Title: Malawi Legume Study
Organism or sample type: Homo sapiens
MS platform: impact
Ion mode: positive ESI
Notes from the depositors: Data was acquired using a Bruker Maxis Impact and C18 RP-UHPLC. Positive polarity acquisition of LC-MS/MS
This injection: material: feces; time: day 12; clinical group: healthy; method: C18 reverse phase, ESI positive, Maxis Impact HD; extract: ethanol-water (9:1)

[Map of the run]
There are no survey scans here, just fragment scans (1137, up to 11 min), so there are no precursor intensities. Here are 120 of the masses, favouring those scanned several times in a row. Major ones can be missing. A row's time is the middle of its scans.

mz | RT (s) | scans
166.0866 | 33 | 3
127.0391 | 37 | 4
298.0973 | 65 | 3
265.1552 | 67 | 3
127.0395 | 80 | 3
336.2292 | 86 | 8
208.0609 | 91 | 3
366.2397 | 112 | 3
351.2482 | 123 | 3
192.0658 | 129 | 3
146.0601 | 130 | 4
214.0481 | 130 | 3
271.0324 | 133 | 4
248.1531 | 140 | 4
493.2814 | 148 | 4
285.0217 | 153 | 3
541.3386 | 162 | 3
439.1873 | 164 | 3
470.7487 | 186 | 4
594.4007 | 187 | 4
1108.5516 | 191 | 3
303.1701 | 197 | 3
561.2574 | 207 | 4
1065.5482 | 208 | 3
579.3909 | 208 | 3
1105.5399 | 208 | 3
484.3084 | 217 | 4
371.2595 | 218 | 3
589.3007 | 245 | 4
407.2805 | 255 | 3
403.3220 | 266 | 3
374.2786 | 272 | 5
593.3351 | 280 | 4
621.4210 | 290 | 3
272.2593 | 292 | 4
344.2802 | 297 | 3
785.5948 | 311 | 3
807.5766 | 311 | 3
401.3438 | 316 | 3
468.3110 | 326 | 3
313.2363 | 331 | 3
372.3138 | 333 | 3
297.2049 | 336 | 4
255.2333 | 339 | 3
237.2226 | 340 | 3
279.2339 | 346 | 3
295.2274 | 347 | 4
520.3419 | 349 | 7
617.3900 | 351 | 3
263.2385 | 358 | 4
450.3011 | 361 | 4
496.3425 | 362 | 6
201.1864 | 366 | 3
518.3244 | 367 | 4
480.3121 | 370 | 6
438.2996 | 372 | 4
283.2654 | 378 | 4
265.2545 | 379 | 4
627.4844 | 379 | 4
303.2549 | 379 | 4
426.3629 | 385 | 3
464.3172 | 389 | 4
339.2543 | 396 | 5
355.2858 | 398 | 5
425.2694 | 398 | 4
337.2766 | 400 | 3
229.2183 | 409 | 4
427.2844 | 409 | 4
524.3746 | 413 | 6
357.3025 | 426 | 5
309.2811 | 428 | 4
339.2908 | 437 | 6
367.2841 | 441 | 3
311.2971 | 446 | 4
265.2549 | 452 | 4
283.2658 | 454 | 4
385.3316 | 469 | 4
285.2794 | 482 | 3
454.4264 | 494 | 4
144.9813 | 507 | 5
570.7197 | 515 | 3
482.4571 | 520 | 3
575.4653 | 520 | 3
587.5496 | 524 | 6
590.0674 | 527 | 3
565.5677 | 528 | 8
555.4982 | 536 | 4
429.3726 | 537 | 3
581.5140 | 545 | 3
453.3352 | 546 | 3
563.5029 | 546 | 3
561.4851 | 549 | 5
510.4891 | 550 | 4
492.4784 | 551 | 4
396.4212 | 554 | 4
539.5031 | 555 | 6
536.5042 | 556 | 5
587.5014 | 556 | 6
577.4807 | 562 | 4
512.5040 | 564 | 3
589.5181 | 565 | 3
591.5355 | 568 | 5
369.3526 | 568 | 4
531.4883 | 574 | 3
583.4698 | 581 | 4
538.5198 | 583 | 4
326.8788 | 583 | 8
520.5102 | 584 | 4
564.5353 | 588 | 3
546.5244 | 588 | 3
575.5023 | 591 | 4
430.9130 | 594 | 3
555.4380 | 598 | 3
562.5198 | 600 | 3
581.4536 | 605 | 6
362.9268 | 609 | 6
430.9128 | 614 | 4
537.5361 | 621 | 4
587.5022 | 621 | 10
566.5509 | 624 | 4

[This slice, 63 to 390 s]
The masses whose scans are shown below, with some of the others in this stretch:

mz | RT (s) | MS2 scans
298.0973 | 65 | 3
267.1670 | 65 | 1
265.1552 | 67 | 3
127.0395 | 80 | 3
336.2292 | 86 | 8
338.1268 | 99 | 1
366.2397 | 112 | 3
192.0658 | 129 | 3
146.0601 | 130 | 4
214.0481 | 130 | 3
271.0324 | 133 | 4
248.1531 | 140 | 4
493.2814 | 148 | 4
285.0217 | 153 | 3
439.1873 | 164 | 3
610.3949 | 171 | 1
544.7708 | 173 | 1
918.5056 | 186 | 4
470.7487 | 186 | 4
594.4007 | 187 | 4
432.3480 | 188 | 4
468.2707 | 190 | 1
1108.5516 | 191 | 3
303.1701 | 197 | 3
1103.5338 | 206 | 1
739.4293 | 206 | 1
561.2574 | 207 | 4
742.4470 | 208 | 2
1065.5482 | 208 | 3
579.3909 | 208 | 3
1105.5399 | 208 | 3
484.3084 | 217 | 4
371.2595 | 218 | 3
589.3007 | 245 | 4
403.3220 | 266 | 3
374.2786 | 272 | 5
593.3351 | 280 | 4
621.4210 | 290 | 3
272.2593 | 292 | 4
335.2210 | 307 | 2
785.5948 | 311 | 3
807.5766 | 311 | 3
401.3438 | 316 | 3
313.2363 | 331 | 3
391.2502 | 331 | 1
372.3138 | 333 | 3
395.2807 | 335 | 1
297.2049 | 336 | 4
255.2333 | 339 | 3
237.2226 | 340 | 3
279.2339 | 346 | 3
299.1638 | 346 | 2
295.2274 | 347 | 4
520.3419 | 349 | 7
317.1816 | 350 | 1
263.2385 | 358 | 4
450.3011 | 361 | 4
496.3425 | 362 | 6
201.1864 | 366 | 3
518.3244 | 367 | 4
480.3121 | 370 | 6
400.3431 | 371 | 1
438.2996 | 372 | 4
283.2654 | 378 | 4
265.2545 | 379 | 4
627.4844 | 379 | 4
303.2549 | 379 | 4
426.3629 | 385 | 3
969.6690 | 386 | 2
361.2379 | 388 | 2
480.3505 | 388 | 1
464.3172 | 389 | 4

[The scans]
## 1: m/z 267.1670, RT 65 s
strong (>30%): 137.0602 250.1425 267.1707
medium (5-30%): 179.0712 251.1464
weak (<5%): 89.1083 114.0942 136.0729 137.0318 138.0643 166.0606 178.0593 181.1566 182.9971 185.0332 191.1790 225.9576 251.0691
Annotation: Formula candidates: C9H23N4O5+ 0.13.

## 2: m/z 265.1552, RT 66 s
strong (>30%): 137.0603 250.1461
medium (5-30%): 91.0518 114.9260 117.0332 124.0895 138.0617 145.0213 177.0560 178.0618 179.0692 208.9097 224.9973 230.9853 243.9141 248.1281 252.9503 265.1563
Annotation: Tentatively Feruloylputrescine, COc1cc(C=CC(=O)NCCCCN)ccc1O or a related isomer (C14H20N2O3, [M+H]+). A better scan would help confirm this. (p = 0.69).
Assigned peaks:
265.1563 = C14H21N2O3+ precursor
248.1281 = C14H18NO3+ loss of NH3
177.0560 = C10H9O3+ loss of C4H12N2
137.0603 = C8H9O2+
117.0332 = C8H5O+
91.0518 = C2H7N2O2+
Candidates for C14H20N2O3 [M+H]+, with the chance of each:
Feruloylputrescine, COc1cc(C=CC(=O)NCCCCN)ccc1O, p=0.40
COc1ccc(C=CC(=O)NCCCCN)cc1O, p=0.17
something else, p=0.43

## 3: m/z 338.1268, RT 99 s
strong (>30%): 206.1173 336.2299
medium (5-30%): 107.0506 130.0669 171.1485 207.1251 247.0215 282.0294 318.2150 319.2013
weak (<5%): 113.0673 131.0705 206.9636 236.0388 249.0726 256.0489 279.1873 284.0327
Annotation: Likely formula C16H19NO7 ([M+H]+, ion C16H20NO7+). A better scan would help confirm this. (p = 0.88).
Assigned peaks:
207.1251 = C12H17NO2+•
206.1173 = C12H16NO2+
130.0669 = C9H8N+
107.0506 = C7H7O+
Candidates for C16H19NO7 [M+H]+, with the chance of each:
1-DL-(Indole-3-acetyl)-myo-inositol, O=C(Cc1c[nH]c2ccccc12)OC1C(O)C(O)C(O)C(O)C1O, p=0.21
Iaa-glucose, O=C(Cc1c[nH]c2ccccc12)OC1OC(CO)C(O)C(O)C1O, p=0.12
something else, p=0.67

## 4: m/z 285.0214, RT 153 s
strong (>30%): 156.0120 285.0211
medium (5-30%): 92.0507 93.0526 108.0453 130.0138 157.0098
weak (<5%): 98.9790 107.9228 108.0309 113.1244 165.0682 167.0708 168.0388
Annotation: Level 3: C10H9ClN4O2S | [M+H]+ | Sulfachloropyridazine or isomer | Nc1ccc(S(=O)(=O)Nc2ccc(Cl)nn2)cc1 The spectrum does not separate it from Sulfaclozine (Nc1ccc(S(=O)(=O)Nc2cncc(Cl)n2)cc1).
Assigned peaks:
285.0211 = C10H10ClN4O2S+ precursor
156.0120 = C6H6NO2S+
108.0453 = C6H6NO+
92.0507 = C6H6N+

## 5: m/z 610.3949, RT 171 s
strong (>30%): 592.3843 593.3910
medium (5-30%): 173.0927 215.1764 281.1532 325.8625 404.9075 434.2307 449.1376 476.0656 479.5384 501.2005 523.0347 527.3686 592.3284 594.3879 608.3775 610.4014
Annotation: Tentative composition C33H56NO9+. A better scan would help confirm this.

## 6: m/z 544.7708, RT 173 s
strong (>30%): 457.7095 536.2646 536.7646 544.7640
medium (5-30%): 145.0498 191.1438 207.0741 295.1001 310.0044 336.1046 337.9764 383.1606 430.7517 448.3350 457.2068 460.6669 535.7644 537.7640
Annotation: Not annotated.

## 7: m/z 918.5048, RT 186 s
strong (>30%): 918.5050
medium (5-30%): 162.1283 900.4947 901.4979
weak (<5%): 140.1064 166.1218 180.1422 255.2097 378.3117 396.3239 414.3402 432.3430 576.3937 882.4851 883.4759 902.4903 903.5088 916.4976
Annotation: Tentative composition C45H76NO18+. (p = 0.69).
Assigned peaks:
918.5050 = C45H76NO18+ precursor
902.4903 = C45H74O18+•
900.4947 = C45H74NO17+ loss of H2O
883.4759 = C45H71O17+ loss of H2O + NH3
882.4851 = C45H72NO16+ loss of 2 H2O
576.3937 = C33H54NO7+
414.3402 = C27H44NO2+
162.1283 = C11H16N+

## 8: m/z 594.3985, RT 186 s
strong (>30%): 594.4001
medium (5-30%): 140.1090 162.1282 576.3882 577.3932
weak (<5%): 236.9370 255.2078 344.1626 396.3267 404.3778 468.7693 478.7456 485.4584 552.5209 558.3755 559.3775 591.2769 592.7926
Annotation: Tentative composition C33H56NO8+. A better scan would help confirm this.

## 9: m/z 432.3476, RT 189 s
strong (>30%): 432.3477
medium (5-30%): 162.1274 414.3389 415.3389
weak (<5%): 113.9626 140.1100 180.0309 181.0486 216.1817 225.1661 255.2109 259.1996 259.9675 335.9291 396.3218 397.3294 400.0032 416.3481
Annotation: Tentative composition C27H46NO3+. A better scan would help confirm this.

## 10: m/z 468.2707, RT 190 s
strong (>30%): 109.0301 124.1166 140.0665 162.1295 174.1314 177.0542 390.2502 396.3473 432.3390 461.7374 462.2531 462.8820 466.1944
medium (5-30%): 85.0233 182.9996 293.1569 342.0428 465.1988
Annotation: By mass alone: 162.1295 C11H16N+, 109.0301 C6H5O2+.

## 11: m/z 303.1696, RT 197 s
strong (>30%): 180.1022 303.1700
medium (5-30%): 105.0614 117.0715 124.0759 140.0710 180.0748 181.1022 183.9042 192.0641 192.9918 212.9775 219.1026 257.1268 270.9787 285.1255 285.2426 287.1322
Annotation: Tentative composition C15H24N2NaO3+. (p = 0.56).
Assigned peaks:
303.1700 = C15H24N2NaO3+ precursor
257.1268 = C13H18N2NaO2+ loss of C2H6O
219.1026 = C13H15O3+
192.0641 = C8H11NNaO3+
181.1022 = C14H13+
180.1022 = C10H14NO2+
140.0710 = C7H10NO2+
124.0759 = C7H10NO+
117.0715 = C9H9+

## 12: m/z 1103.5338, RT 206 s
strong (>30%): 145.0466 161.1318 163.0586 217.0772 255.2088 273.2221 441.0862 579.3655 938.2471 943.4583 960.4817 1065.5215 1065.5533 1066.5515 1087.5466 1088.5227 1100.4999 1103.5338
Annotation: Not annotated.

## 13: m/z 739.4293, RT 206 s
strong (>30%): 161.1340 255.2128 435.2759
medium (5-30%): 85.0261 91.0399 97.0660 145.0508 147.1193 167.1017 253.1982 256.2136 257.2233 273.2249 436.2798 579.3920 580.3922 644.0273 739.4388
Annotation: Tentative composition C39H63O13+. (p = 0.89).
Assigned peaks:
739.4388 = C39H63O13+ precursor
579.3920 = C33H55O8+
435.2759 = C25H39O6+
273.2249 = C19H29O+
255.2128 = C19H27+
253.1982 = C19H25+
161.1340 = C12H17+
145.0508 = C6H9O4+
97.0660 = C6H9O+
91.0399 = C3H7O3+

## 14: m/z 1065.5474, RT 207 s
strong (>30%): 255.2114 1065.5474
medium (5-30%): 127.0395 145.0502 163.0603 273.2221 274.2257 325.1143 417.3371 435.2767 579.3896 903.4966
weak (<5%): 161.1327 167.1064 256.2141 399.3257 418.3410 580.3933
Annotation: Tentative composition C51H83O23+. The selected precursor is its M+2 isotope peak. (p = 0.84)

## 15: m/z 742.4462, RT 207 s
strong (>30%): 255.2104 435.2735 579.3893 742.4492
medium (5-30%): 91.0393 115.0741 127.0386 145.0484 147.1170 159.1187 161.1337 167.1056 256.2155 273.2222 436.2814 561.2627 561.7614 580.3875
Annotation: By mass alone: 161.1337 C12H17+, 159.1187 C12H15+, 91.0393 C3H7O3+.

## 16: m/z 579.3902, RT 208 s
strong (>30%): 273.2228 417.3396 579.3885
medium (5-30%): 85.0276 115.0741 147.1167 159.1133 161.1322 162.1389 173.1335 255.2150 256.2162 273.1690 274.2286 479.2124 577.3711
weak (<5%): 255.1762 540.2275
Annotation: Tentative composition C33H55O8+. A better scan would help confirm this. (p = 0.78).
Assigned peaks:
579.3885 = C33H55O8+ precursor
417.3396 = C27H45O3+
273.2228 = C19H29O+
255.1762 = C18H23O+
173.1335 = C13H17+
161.1322 = C12H17+
147.1167 = C11H15+
Candidates, with the chance of each:
Asparagoside B, CC(CCC1(O)OC2CC3C4CCC5CC(O)CCC5(C)C4CCC3(C)C2C1C)COC1OC(CO)C(O)C(O)C1O as [M+H-H2O]+, p=0.11
CC1CCC2(OC1)OC1CC3C4CCC5CC(OC(O)C(O)=C(O)C(O)CCO)CCC5(C)C4CCC3(C)C1C2C as [M+H]+, p=0.07
Timosaponin a1, CC1CCC2(OC1)OC1CC3C4CCC5CC(OC6OC(CO)C(O)C(O)C6O)CCC5(C)C4CCC3(C)C1C2C as [M+H]+, p=0.07
CC(CCC1(O)OC2CC3C4CC=C5CCCCC5(C)C4CCC3(C)C2C1C)COC1OC(CO)C(O)C(O)C1O as [M+H]+, p=0.06
something else, p=0.69

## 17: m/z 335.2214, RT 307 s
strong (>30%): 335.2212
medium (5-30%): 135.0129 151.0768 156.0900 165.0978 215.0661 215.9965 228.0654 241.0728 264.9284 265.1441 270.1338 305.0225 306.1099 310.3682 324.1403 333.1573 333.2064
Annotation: Tentative composition C18H32NaO4+. A better scan would help confirm this.

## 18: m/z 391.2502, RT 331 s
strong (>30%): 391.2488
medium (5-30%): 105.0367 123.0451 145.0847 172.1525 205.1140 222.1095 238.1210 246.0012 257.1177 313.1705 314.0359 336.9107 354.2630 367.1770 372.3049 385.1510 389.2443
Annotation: Tentative composition C23H35O5+.

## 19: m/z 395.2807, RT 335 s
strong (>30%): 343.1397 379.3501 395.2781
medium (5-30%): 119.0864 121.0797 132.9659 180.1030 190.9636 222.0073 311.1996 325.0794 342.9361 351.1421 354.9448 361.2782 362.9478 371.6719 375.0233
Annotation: Tentative composition C21H40NaO5+. Another ion of the same compound would help confirm this. Much of the strong signal is not assigned to this ion.

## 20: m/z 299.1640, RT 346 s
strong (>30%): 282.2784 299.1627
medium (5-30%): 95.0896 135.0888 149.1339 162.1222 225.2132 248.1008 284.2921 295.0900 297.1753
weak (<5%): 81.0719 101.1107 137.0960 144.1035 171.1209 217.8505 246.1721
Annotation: By mass alone: 149.1339 C11H17+, 144.1035 C7H14NO2+.

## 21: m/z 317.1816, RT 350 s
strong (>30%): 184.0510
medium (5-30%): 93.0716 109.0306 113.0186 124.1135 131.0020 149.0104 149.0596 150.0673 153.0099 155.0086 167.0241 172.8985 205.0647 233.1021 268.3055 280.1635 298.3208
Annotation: By mass alone: 124.1135 C8H14N+, 93.0716 C7H9+.

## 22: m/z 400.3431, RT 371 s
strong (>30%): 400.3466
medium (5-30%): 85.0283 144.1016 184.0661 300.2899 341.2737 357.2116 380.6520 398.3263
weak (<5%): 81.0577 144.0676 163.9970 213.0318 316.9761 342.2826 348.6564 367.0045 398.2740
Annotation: CAR 16:0, C23H45NO4, [M+H]+; acylcarnitine by its class-specific fragments.
Assigned peaks:
400.3466 = C23H46NO4+ precursor
300.2899 = C18H38NO2+
144.1016 = C7H14NO2+
144.0676 = C6H10NO3+
85.0283 = C4H5O2+

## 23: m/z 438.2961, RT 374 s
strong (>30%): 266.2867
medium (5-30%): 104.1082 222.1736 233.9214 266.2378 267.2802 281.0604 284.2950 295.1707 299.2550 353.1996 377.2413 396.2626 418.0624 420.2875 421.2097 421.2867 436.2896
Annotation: Comes out with scan 22, and the two masses fit one molecule, C23H45NO4, as [M+H]+ there and [M+K]+ here. From this scan alone: Mass differences fit H2O to 420.2875. By mass alone: 104.1082 C5H14NO+. Formula candidates: C23H40N3O5+ 0.12.

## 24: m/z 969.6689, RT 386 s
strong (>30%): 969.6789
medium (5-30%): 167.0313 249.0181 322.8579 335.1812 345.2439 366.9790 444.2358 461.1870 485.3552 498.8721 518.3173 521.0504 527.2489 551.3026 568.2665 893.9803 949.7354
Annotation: Tentative composition C48H98NaO17+. Another ion of the same compound would help confirm this.

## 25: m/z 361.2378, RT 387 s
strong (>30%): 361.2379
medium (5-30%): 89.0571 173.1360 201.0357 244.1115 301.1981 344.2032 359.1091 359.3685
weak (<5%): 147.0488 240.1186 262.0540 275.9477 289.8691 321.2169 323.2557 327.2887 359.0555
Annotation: Tentative composition C22H33O4+. A better scan would help confirm this.

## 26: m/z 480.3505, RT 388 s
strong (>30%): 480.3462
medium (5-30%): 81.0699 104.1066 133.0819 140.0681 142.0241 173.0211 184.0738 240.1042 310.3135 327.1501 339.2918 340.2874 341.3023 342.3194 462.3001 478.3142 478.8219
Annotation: The ion is C24H51NO6P+. A better scan would help confirm this.

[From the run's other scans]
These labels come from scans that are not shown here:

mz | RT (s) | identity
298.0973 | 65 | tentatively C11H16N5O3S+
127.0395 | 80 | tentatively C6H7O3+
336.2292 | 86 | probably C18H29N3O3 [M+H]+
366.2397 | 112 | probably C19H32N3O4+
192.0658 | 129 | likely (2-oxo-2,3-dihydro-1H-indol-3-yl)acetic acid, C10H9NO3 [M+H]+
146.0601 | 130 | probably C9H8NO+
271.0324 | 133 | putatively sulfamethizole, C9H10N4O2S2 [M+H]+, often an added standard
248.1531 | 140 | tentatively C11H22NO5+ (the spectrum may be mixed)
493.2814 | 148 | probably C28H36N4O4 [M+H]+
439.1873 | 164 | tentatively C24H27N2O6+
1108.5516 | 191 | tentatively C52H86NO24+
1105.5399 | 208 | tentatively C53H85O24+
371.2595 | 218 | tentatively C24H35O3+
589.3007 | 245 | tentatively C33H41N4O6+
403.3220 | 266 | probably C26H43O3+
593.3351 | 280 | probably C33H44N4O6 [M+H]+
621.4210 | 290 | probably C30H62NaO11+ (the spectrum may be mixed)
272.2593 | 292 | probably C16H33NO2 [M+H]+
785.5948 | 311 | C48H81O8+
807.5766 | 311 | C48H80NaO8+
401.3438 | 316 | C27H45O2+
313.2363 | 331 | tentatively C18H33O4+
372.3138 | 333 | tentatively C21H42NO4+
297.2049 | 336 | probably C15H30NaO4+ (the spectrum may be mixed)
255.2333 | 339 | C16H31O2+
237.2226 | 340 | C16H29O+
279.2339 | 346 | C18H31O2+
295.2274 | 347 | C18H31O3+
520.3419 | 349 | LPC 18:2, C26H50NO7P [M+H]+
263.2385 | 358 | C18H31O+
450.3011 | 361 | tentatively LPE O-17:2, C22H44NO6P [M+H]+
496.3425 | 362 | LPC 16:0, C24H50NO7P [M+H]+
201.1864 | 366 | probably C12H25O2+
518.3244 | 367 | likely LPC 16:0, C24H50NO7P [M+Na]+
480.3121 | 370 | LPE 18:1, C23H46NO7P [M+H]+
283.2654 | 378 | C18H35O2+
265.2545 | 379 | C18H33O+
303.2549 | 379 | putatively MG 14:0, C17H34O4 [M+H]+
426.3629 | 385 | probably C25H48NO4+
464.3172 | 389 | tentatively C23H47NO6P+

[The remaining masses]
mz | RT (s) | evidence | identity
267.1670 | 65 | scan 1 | unassigned
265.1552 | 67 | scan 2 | tentatively Feruloylputrescine or an isomer, C14H20N2O3 [M+H]+
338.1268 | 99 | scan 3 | probably C16H19NO7 [M+H]+
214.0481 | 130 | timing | probably [M+Na]+ of the molecule that gives 192.0658 (likely (2-oxo-2,3-dihydro-1H-indol-3-yl)acetic acid)
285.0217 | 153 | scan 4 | tentatively Sulfachloropyridazine or an isomer, C10H9ClN4O2S [M+H]+, often an added standard
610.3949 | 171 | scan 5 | tentatively C33H56NO9+
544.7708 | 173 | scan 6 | unassigned
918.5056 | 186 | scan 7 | tentatively C45H76NO18+
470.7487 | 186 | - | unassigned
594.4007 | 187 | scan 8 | tentatively C33H56NO8+
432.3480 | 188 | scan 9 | tentatively C27H46NO3+
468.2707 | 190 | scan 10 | unassigned
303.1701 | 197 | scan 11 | tentatively C15H24N2NaO3+
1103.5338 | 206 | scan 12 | unassigned
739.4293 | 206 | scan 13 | tentatively C39H63O13+
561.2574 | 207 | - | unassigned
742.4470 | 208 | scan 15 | unassigned
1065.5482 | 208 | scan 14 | perhaps an isotope peak of C51H83O23+
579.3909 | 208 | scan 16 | tentatively C33H55O8+
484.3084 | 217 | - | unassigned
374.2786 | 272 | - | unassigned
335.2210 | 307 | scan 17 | tentatively C18H32NaO4+
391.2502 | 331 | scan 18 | tentatively C23H35O5+
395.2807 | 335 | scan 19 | tentatively C21H40NaO5+ (the spectrum may be mixed)
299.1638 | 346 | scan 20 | unassigned
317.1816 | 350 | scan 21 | unassigned
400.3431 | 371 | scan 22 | CAR 16:0, C23H45NO4 [M+H]+
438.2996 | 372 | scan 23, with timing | probably [M+K]+ of the molecule that gives 400.3431 (CAR 16:0)
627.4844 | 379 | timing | probably [2M+Na]+ of the molecule that gives 303.2549 (putatively MG 14:0)
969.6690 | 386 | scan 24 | tentatively C48H98NaO17+
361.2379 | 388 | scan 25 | tentatively C22H33O4+
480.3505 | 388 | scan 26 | probably C24H51NO6P+

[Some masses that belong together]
- At 129 s, 2 masses probably come from one molecule, likely (2-oxo-2,3-dihydro-1H-indol-3-yl)acetic acid (C10H9NO3): 192.0658 [M+H]+ and 214.0481 [M+Na]+.
- At 371 s, 2 masses probably come from one molecule, CAR 16:0 (C23H45NO4): 400.3431 [M+H]+ and 438.2996 [M+K]+.
- At 379 s, 2 masses probably come from one molecule, putatively MG 14:0 (C17H34O4): 303.2549 [M+H]+ and 627.4844 [2M+Na]+.